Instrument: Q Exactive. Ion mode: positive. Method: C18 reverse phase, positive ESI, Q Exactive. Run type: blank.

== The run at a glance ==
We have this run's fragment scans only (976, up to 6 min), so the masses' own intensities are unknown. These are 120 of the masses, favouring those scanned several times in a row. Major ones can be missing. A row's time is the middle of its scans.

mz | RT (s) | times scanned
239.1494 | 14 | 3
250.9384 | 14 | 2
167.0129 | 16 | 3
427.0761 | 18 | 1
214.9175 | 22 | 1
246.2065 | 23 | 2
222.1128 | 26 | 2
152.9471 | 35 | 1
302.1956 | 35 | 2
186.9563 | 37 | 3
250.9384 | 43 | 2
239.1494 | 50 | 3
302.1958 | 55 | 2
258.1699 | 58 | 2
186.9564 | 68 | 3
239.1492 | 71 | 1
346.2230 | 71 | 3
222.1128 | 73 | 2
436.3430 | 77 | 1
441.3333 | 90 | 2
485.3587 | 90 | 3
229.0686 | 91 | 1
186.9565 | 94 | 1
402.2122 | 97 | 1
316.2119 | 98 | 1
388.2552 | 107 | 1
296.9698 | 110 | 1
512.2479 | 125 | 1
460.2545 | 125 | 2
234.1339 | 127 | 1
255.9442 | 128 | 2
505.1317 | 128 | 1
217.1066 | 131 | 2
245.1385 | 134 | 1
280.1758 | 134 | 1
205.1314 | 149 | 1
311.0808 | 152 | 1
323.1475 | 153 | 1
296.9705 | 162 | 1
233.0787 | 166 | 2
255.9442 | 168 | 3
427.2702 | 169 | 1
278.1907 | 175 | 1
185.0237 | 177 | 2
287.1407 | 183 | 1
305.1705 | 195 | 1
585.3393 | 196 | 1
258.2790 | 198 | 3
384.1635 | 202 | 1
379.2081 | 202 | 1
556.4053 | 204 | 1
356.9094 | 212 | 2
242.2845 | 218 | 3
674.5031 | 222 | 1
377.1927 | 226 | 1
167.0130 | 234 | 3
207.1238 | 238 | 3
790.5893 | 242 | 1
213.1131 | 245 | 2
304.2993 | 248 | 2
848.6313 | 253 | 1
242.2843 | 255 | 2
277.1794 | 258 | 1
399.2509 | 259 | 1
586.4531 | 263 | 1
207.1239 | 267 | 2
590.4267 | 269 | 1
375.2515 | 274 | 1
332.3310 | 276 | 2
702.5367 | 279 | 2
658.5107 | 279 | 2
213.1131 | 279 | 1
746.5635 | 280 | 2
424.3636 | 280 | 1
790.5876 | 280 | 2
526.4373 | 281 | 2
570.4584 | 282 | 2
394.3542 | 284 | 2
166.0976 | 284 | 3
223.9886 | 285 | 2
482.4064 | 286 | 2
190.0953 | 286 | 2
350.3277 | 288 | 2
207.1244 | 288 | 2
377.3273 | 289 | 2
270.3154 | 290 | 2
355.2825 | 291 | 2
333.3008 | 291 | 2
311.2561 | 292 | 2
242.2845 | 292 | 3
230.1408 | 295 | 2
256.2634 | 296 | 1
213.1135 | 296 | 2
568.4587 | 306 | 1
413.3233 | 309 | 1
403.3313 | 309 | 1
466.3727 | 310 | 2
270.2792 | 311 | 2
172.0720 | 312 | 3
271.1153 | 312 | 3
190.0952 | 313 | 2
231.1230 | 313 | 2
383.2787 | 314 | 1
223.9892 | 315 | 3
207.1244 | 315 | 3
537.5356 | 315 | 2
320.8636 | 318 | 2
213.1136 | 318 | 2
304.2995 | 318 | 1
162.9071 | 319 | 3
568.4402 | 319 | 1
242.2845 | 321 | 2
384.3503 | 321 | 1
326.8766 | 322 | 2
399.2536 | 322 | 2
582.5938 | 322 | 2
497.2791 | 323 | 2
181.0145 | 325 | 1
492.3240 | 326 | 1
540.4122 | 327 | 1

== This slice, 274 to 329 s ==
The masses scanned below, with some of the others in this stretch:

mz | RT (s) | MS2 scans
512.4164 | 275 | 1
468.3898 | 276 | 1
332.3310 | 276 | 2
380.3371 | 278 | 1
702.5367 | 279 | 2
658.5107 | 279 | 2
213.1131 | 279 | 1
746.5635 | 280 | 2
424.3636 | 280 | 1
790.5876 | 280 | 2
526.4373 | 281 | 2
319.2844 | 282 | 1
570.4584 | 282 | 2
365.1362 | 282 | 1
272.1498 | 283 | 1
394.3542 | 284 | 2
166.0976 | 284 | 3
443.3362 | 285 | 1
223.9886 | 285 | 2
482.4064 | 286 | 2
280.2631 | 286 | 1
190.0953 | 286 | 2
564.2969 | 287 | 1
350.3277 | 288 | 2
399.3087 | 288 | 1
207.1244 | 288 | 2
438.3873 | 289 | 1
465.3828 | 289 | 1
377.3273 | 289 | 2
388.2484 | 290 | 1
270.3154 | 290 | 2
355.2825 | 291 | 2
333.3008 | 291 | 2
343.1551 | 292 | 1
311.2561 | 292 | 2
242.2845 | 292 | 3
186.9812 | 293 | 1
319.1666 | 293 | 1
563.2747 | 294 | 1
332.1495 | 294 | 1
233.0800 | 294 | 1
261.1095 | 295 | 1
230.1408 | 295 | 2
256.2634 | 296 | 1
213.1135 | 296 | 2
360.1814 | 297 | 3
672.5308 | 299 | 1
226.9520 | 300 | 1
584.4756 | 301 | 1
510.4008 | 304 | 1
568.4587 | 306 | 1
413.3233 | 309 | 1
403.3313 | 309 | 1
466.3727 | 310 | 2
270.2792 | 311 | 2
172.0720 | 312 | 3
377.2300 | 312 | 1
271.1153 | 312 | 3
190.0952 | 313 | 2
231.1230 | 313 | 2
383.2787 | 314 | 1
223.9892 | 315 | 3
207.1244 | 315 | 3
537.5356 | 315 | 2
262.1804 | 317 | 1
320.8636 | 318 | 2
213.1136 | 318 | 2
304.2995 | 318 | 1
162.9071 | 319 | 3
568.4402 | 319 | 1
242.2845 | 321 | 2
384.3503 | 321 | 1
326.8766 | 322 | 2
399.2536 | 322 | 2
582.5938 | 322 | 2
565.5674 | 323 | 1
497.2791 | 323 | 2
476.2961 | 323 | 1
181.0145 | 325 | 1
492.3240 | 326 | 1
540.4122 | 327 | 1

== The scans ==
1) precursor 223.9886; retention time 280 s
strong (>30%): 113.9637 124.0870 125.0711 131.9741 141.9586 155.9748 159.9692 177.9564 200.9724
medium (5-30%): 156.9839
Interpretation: Likely inorganic or metal-containing ion.

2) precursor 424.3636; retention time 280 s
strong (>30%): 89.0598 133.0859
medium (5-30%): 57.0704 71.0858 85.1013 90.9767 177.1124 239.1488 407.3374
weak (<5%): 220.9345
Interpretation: [M+NH4]+ of C22H46O6; a weak lead is Laureth-5, CCCCCCCCCCCCOCCOCCOCCOCCOCCO or something close to it. Likely class: Organooxygen compounds.
Annotated peaks: 407.3374: C22H47O6+; 239.1488: C10H23O6+; 85.1013: C6H13+; 71.0858: C5H11+; 57.0704: C4H9+

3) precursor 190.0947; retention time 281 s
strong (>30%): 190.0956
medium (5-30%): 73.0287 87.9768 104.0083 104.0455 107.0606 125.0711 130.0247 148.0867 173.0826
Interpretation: By mass alone: 148.0867 C8H10N3+, 125.0711 C6H9N2O+, 107.0606 C6H7N2+. No formula scored well. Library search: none.

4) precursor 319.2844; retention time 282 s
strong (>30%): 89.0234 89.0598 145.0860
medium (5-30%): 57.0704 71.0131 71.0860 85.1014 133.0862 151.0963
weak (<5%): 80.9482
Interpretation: [M+H]+ of C18H38O4; a weak lead is Triethylene Glycol Monododecyl Ether, CCCCCCCCCCCCOCCOCCOCCO or something close to it.
Annotated peaks: 151.0963: C6H15O4+; 145.0860: C7H13O3+; 89.0234: C3H5O3+; 85.1014: C6H13+; 71.0860: C5H11+; 71.0131: C3H3O2+; 57.0704: C4H9+

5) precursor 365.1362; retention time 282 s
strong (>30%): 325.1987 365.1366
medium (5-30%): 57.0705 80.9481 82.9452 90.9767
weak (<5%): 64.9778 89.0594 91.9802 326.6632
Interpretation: Ion formula probably C20H22NaO5+. Another ion of the same compound would help confirm this. Much of the strong signal is not assigned to this ion.

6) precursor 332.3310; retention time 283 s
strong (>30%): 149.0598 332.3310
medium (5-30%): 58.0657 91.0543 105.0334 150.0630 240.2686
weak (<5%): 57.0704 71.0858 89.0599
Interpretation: The ion is C23H42N+. Much of the strong signal is not assigned to this ion.

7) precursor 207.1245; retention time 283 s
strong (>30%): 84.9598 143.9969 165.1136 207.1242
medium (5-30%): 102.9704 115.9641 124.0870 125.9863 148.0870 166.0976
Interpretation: The ion is C10H15N4O+.

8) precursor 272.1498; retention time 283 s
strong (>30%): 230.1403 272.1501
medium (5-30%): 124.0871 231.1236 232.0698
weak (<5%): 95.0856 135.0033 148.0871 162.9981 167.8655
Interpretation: Neutral losses: C2H2O to 230.1403. By mass alone: 148.0871 C8H10N3+, 124.0871 C6H10N3+, 95.0856 C7H11+. No formula scored well. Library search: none.

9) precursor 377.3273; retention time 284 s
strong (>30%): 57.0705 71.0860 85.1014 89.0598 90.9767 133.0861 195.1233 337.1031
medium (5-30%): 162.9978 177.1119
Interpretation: [M+H]+ of C21H44O5; a weak lead is 2-[2-[2-(2-tridecoxyethoxy)ethoxy]ethoxy]ethanol, CCCCCCCCCCCCCOCCOCCOCCOCCO or something close to it. Likely class: Organooxygen compounds.
Annotated peaks: 195.1233: C8H19O5+; 85.1014: C6H13+; 71.0860: C5H11+; 57.0705: C4H9+

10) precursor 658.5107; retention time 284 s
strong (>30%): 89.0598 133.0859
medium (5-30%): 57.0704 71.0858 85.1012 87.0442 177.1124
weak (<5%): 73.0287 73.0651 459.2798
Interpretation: [M+NH4]+ of C33H68O11; a weak lead is C13-Alcohol-10-ethoxylate, CCCCCCCCCCCCCOCCOCCOCCOCCOCCOCCOCCOCCOCCOCCO or something close to it. Likely class: Organooxygen compounds.
Ranked candidates for C33H68O11 [M+NH4]+: C13-Alcohol-10-ethoxylate, CCCCCCCCCCCCCOCCOCCOCCOCCOCCOCCOCCOCCOCCOCCO, p=38%; CC(C)CCCCCCCCCCOCCOCCOCCOCCOCCOCCOCCOCCOCCOCCO, p=4%; something else, p=58%
Annotated peaks: 459.2798: C20H43O11+; 177.1124: C8H17O4+; 133.0859: C6H13O3+; 89.0598: C4H9O2+; 87.0442: C4H7O2+; 85.1012: C6H13+; 73.0651: C4H9O+; 73.0287: C3H5O2+; 71.0858: C5H11+; 57.0704: C4H9+

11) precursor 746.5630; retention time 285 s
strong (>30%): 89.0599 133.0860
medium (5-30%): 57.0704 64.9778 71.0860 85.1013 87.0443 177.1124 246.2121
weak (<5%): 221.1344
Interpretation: [M+NH4]+ of C37H76O13; a weak lead is CCCCCCCCCCCCCOCCOCCOCCOCCOCCOCCOCCOCCOCCOCCOCCOCCO or something close to it. Likely class: Organooxygen compounds.
Ranked candidates for C37H76O13 [M+NH4]+: CCCCCCCCCCCCCOCCOCCOCCOCCOCCOCCOCCOCCOCCOCCOCCOCCO, p=37%; CC(C)CCCCCCCCCCOCCOCCOCCOCCOCCOCCOCCOCCOCCOCCOCCOCCO, p=4%; something else, p=59%
Annotated peaks: 177.1124: C8H17O4+; 133.0860: C6H13O3+; 89.0599: C4H9O2+; 87.0443: C4H7O2+; 85.1013: C6H13+; 71.0860: C5H11+; 57.0704: C4H9+

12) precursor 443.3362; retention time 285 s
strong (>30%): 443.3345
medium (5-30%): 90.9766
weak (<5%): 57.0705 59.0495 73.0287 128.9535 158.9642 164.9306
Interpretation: Ion formula probably C23H48NaO6+. Another ion of the same compound would help confirm this.

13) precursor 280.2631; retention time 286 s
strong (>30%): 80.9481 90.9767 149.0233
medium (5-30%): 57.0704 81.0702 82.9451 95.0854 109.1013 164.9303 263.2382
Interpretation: By mass alone: 109.1013 C8H13+, 95.0854 C7H11+, 81.0702 C6H9+, 57.0704 C4H9+. No formula scored well. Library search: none.

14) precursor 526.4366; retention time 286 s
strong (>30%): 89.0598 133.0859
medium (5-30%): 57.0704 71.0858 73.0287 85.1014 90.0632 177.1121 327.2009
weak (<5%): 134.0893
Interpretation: By mass alone: 133.0859 C6H13O3+, 89.0598 C4H9O2+, 85.1014 C6H13+, 73.0287 C3H5O2+, 71.0858 C5H11+, 57.0704 C4H9+. No formula scored well. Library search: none.

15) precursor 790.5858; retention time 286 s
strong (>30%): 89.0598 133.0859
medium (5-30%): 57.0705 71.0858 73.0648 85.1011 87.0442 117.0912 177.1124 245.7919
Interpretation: C39H84NO14+; most likely C39H80O14 as [M+NH4]+. No structure assigned. Likely class: Organooxygen compounds.
Ranked candidates for C39H80O14 [M+NH4]+: CCCCCCCCCCCCCOCCOCCOCCOCCOCCOCCOCCOCCOCCOCCOCCOCCOCCO, p=26%; CC(C)CCCCCCCCCCOCCOCCOCCOCCOCCOCCOCCOCCOCCOCCOCCOCCOCCO, p=5%; something else, p=69%
Annotated peaks: 177.1124: C8H17O4+; 133.0859: C6H13O3+; 117.0912: C6H13O2+; 89.0598: C4H9O2+; 87.0442: C4H7O2+; 85.1011: C6H13+; 73.0648: C4H9O+; 71.0858: C5H11+; 57.0705: C4H9+

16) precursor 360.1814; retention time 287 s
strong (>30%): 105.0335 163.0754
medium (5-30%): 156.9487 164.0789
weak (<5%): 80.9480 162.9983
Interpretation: Tentatively Di(propylene glycol) dibenzoate, CC(COCC(C)OC(=O)c1ccccc1)OC(=O)c1ccccc1 (C20H22O5, [M+NH4]+). Likely class: Benzene and substituted derivatives.
Ranked candidates for C20H22O5 [M+NH4]+: Di(propylene glycol) dibenzoate, CC(COCC(C)OC(=O)c1ccccc1)OC(=O)c1ccccc1, p=62%; 2-(2-benzoyloxypropoxy)propyl benzoate, CC(COC(=O)c1ccccc1)OCC(C)OC(=O)c1ccccc1, p=14%; 2-(1-benzoyloxypropan-2-yloxy)propyl benzoate, CC(COC(=O)c1ccccc1)OC(C)COC(=O)c1ccccc1, p=6%; 3-(3-benzoyloxypropoxy)propyl benzoate, O=C(OCCCOCCCOC(=O)c1ccccc1)c1ccccc1, p=4%; something else, p=14%
Annotated peaks: 163.0754: C10H11O2+; 105.0335: C7H5O+

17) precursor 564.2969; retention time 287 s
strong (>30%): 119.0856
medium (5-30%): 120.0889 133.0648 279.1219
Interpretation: Ion formula probably C33H42NO7+.
Annotated peaks: 279.1219: C15H19O5+; 133.0648: C9H9O+; 119.0856: C9H11+

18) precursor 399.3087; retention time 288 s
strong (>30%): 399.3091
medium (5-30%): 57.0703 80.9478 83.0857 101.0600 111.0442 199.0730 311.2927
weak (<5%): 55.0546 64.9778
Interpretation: Comes out with scan 9, and the two masses fit one molecule, C21H44O5, as [M+H]+ there and [M+Na]+ here. [M+Na]+ of C21H44O5; a weak lead is 2-[2-[2-(2-tridecoxyethoxy)ethoxy]ethoxy]ethanol, CCCCCCCCCCCCCOCCOCCOCCOCCO or something close to it. Likely class: Organooxygen compounds. Another ion of the same compound would help confirm this.
Annotated peaks: 399.3091: precursor; 111.0442: C6H7O2+; 101.0600: C5H9O2+; 83.0857: C6H11+; 57.0703: C4H9+; 55.0546: C4H7+

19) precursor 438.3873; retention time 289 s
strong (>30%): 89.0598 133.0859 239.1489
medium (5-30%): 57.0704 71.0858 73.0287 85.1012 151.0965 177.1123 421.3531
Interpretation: By mass alone: 133.0859 C6H13O3+, 89.0598 C4H9O2+, 85.1012 C6H13+, 73.0287 C3H5O2+, 71.0858 C5H11+, 57.0704 C4H9+. No formula scored well. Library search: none.

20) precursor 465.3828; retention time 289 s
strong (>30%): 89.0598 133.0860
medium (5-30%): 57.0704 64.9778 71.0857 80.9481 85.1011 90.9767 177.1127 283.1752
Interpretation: By mass alone: 133.0860 C6H13O3+, 89.0598 C4H9O2+, 85.1011 C6H13+, 71.0857 C5H11+, 57.0704 C4H9+. No formula scored well. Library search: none.

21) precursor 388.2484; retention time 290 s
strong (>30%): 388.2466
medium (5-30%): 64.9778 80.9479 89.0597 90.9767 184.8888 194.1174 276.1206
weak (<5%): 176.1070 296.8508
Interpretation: C21H35NNaO4+; most likely C21H35NO4 as [M+Na]+. No structure assigned. Another ion of the same compound would help confirm this.
Annotated peaks: 388.2466: precursor; 276.1206: C13H19NNaO4+; 194.1174: C11H16NO2+; 176.1070: C11H14NO+

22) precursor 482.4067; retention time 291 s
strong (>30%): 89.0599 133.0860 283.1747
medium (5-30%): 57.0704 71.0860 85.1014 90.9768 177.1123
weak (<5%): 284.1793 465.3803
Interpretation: C25H56NO7+; most likely C25H52O7 as [M+NH4]+. No structure assigned. Likely class: Organooxygen compounds.
Ranked candidates for C25H52O7 [M+NH4]+: CCCCCCCCCCCCCOCCOCCOCCOCCOCCOCCO, p=15%; CCCCCCCCCCCC(C)OCCOCCOCCOCCOCCOCCO (in silico), p=8%; something else, p=77%
Annotated peaks: 465.3803: C25H53O7+; 283.1747: C12H27O7+; 85.1014: C6H13+; 71.0860: C5H11+; 57.0704: C4H9+

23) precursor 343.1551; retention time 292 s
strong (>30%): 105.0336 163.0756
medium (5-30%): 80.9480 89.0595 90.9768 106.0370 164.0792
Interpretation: Tentatively Di(propylene glycol) dibenzoate, CC(COCC(C)OC(=O)c1ccccc1)OC(=O)c1ccccc1 (C20H22O5, [M+H]+). Likely class: Benzene and substituted derivatives.
Ranked candidates for C20H22O5 [M+H]+: Di(propylene glycol) dibenzoate, CC(COCC(C)OC(=O)c1ccccc1)OC(=O)c1ccccc1, p=60%; 2-(2-benzoyloxypropoxy)propyl benzoate, CC(COC(=O)c1ccccc1)OCC(C)OC(=O)c1ccccc1, p=11%; 3-(3-benzoyloxypropoxy)propyl benzoate, O=C(OCCCOCCCOC(=O)c1ccccc1)c1ccccc1, p=10%; 2-(1-benzoyloxypropan-2-yloxy)propyl benzoate, CC(COC(=O)c1ccccc1)OC(C)COC(=O)c1ccccc1, p=9%; something else, p=10%
Annotated peaks: 163.0756: C10H11O2+; 105.0336: C7H5O+

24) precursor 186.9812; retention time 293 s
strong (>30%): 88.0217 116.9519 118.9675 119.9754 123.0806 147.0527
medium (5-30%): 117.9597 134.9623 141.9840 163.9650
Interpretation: Likely inorganic or metal-containing ion.

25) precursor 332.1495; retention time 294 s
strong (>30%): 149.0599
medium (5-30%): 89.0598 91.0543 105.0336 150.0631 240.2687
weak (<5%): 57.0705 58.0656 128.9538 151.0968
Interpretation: Tentatively Diethylene glycol dibenzoate, O=C(OCCOCCOC(=O)c1ccccc1)c1ccccc1 (C18H18O5, [M+NH4]+). Likely class: Benzene and substituted derivatives.
Ranked candidates for C18H18O5 [M+NH4]+: Diethylene glycol dibenzoate, O=C(OCCOCCOC(=O)c1ccccc1)c1ccccc1, p=62%; something else, p=38%
Annotated peaks: 149.0599: C9H9O2+; 105.0336: C7H5O+; 91.0543: C7H7+

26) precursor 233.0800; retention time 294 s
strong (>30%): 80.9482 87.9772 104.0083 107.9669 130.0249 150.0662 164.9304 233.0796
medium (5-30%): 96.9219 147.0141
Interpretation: Ion formula probably C11H14NaO4+. Another ion of the same compound would help confirm this.

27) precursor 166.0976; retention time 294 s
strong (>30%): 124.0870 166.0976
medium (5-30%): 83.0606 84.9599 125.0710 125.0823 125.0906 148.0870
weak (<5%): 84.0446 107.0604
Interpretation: C8H12N3O+; most likely C8H11N3O as [M+H]+. No structure assigned.
Ranked candidates for C8H11N3O [M+H]+: N-(2,5-dimethylpyrimidin-4-yl)acetamide, CC(=O)Nc1nc(C)ncc1C (in silico), p=9%; CC(=O)Nc1cnc(C)nc1C (in silico), p=4%; CC(=O)Nc1nc(C)cnc1C (in silico), p=4%; something else, p=83%
Annotated peaks: 166.0976: precursor; 148.0870: C8H10N3+; 125.0710: C6H9N2O+; 124.0870: C6H10N3+; 83.0606: C4H7N2+

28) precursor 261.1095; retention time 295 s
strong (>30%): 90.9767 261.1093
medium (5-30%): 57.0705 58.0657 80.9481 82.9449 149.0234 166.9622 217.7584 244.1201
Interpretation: Likely inorganic or metal-containing ion. A better scan would help confirm this.

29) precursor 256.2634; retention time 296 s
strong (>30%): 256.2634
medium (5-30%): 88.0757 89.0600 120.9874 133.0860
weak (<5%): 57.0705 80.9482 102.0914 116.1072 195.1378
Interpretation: C16H34NO+; most likely C16H33NO as [M+H]+. No structure assigned.

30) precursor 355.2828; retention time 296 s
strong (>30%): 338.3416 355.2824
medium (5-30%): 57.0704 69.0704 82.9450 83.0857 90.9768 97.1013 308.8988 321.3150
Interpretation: Ion formula probably C19H40NaO4+. Another ion of the same compound would help confirm this.

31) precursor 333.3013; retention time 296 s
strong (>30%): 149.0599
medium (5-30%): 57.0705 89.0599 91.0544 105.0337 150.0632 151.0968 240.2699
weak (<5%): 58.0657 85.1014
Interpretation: C19H41O4+; most likely C19H40O4 as [M+H]+. No structure assigned.

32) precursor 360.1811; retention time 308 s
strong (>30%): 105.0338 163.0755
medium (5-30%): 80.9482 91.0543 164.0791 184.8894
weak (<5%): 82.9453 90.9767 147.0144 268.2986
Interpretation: The ion is C20H26NO5+. Another ion of the same compound would help confirm this.
Annotated peaks: 163.0755: C10H11O2+; 105.0338: C7H5O+; 91.0543: C7H7+

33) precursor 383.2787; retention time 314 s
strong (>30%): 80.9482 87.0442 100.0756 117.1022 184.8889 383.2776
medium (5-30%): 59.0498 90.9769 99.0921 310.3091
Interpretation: By mass alone: 117.1022 C5H13N2O+, 99.0921 C5H11N2+, 87.0442 C4H7O2+, 59.0498 C3H7O+. No formula scored well. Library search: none.

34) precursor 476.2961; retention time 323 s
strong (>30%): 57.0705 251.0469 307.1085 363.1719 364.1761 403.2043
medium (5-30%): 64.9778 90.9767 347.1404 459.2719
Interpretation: By mass alone: 57.0705 C4H9+. No formula scored well. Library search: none.

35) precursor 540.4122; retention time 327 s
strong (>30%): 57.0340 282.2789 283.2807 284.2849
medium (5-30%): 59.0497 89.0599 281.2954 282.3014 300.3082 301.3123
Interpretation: By mass alone: 89.0599 C4H9O2+, 59.0497 C3H7O+, 57.0340 C3H5O+. No formula scored well. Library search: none.

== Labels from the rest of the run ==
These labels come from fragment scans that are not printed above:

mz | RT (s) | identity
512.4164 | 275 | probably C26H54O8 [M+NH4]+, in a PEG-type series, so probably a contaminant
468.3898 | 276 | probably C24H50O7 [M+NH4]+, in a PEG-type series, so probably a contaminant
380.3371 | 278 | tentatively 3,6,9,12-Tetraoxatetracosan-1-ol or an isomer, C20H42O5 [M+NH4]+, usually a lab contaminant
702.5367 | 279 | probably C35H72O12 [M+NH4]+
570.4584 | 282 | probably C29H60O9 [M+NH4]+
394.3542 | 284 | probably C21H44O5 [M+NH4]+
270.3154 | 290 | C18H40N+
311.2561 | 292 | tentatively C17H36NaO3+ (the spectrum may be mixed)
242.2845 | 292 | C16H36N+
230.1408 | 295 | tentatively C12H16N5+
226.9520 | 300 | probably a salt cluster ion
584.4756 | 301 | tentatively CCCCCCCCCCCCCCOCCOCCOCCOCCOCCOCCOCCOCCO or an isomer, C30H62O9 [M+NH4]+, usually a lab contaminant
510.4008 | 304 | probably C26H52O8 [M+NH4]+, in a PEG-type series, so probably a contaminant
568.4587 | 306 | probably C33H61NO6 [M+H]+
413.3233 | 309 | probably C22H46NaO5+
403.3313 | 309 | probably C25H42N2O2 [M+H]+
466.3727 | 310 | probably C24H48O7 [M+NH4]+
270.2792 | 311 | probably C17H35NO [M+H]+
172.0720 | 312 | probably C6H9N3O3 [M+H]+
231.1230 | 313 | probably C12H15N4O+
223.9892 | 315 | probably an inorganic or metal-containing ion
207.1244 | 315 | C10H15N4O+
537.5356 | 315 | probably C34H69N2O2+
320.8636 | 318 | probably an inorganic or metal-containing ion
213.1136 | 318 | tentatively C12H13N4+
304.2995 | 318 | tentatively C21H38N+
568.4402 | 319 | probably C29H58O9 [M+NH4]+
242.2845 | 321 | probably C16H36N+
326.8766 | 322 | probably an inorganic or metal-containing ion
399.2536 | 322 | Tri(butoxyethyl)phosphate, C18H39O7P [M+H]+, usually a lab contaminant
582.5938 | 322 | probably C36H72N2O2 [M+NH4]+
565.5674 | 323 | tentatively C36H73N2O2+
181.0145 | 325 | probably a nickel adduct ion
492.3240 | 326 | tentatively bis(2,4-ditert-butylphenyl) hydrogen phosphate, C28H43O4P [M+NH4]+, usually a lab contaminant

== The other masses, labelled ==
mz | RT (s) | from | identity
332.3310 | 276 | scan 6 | probably C23H42N+ (the spectrum may be mixed)
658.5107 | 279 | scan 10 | tentatively C13-Alcohol-10-ethoxylate or an isomer, C33H68O11 [M+NH4]+, usually a lab contaminant
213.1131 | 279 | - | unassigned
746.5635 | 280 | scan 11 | tentatively CCCCCCCCCCCCCOCCOCCOCCOCCOCCOCCOCCOCCOCCOCCOCCOCCO or an isomer, C37H76O13 [M+NH4]+, usually a lab contaminant
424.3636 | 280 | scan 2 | tentatively Laureth-5 or an isomer, C22H46O6 [M+NH4]+, usually a lab contaminant
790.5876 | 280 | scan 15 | probably C39H80O14 [M+NH4]+
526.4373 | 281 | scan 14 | unassigned
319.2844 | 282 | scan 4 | tentatively Triethylene Glycol Monododecyl Ether or an isomer, C18H38O4 [M+H]+, usually a lab contaminant
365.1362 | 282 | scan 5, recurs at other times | tentatively C20H22NaO5+ (the spectrum may be mixed) (perhaps background, or a peak's tail)
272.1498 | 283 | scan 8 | unassigned
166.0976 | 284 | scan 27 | probably C8H11N3O [M+H]+
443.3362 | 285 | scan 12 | tentatively C23H48NaO6+
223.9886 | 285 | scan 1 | probably an inorganic or metal-containing ion
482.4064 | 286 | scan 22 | probably C25H52O7 [M+NH4]+
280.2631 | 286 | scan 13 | unassigned
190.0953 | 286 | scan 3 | unassigned
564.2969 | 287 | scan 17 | tentatively C33H42NO7+
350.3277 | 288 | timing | probably [M+NH4]+ of the molecule that gives 333.3008 (C19H40O4)
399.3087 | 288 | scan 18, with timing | probably [M+Na]+ of the molecule that gives 377.3273 (C21H44O5), usually a lab contaminant
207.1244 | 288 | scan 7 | probably C10H15N4O+
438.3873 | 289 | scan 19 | unassigned
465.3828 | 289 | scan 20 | unassigned
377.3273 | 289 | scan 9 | tentatively 2-[2-[2-(2-tridecoxyethoxy)ethoxy]ethoxy]ethanol or an isomer, C21H44O5 [M+H]+, usually a lab contaminant
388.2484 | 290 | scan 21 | probably C21H35NO4 [M+Na]+
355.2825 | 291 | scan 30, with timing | probably [M+Na]+ of the molecule that gives 333.3008 (C19H40O4)
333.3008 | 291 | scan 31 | probably C19H40O4 [M+H]+
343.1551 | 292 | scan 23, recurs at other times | tentatively Di(propylene glycol) dibenzoate, C20H22O5 [M+H]+, usually a lab contaminant (perhaps background, or a peak's tail)
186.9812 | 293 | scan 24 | probably an inorganic or metal-containing ion
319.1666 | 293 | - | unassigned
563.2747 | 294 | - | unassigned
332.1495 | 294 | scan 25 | tentatively Diethylene glycol dibenzoate, C18H18O5 [M+NH4]+, usually a lab contaminant
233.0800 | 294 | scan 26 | tentatively C11H14NaO4+
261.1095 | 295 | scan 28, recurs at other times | probably an inorganic or metal-containing ion (perhaps background, or a peak's tail)
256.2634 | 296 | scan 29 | probably C16H33NO [M+H]+
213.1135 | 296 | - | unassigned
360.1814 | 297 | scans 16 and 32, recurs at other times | tentatively Di(propylene glycol) dibenzoate, C20H22O5 [M+NH4]+, usually a lab contaminant (perhaps background, or a peak's tail)
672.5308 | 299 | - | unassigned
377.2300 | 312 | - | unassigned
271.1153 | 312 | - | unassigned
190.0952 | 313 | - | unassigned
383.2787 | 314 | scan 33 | unassigned
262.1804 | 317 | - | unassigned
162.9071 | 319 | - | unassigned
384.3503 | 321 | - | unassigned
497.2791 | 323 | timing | probably [M+Na]+ of the molecule that gives 492.3240 (C28H43O4P), usually a lab contaminant
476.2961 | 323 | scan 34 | unassigned
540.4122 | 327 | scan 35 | unassigned

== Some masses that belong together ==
- At 289 s, 2 masses probably come from one molecule, tentatively 2-[2-[2-(2-tridecoxyethoxy)ethoxy]ethoxy]ethanol or an isomer (C21H44O5), usually a lab contaminant: 377.3273 [M+H]+ and 399.3087 [M+Na]+.
- At 291 s, 3 masses probably come from one molecule, C19H40O4: 333.3008 [M+H]+, 355.2825 [M+Na]+ and 350.3277 [M+NH4]+.
- At 326 s, 2 masses probably come from one molecule, tentatively bis(2,4-ditert-butylphenyl) hydrogen phosphate (C28H43O4P), usually a lab contaminant: 492.3240 [M+NH4]+ and 497.2791 [M+Na]+.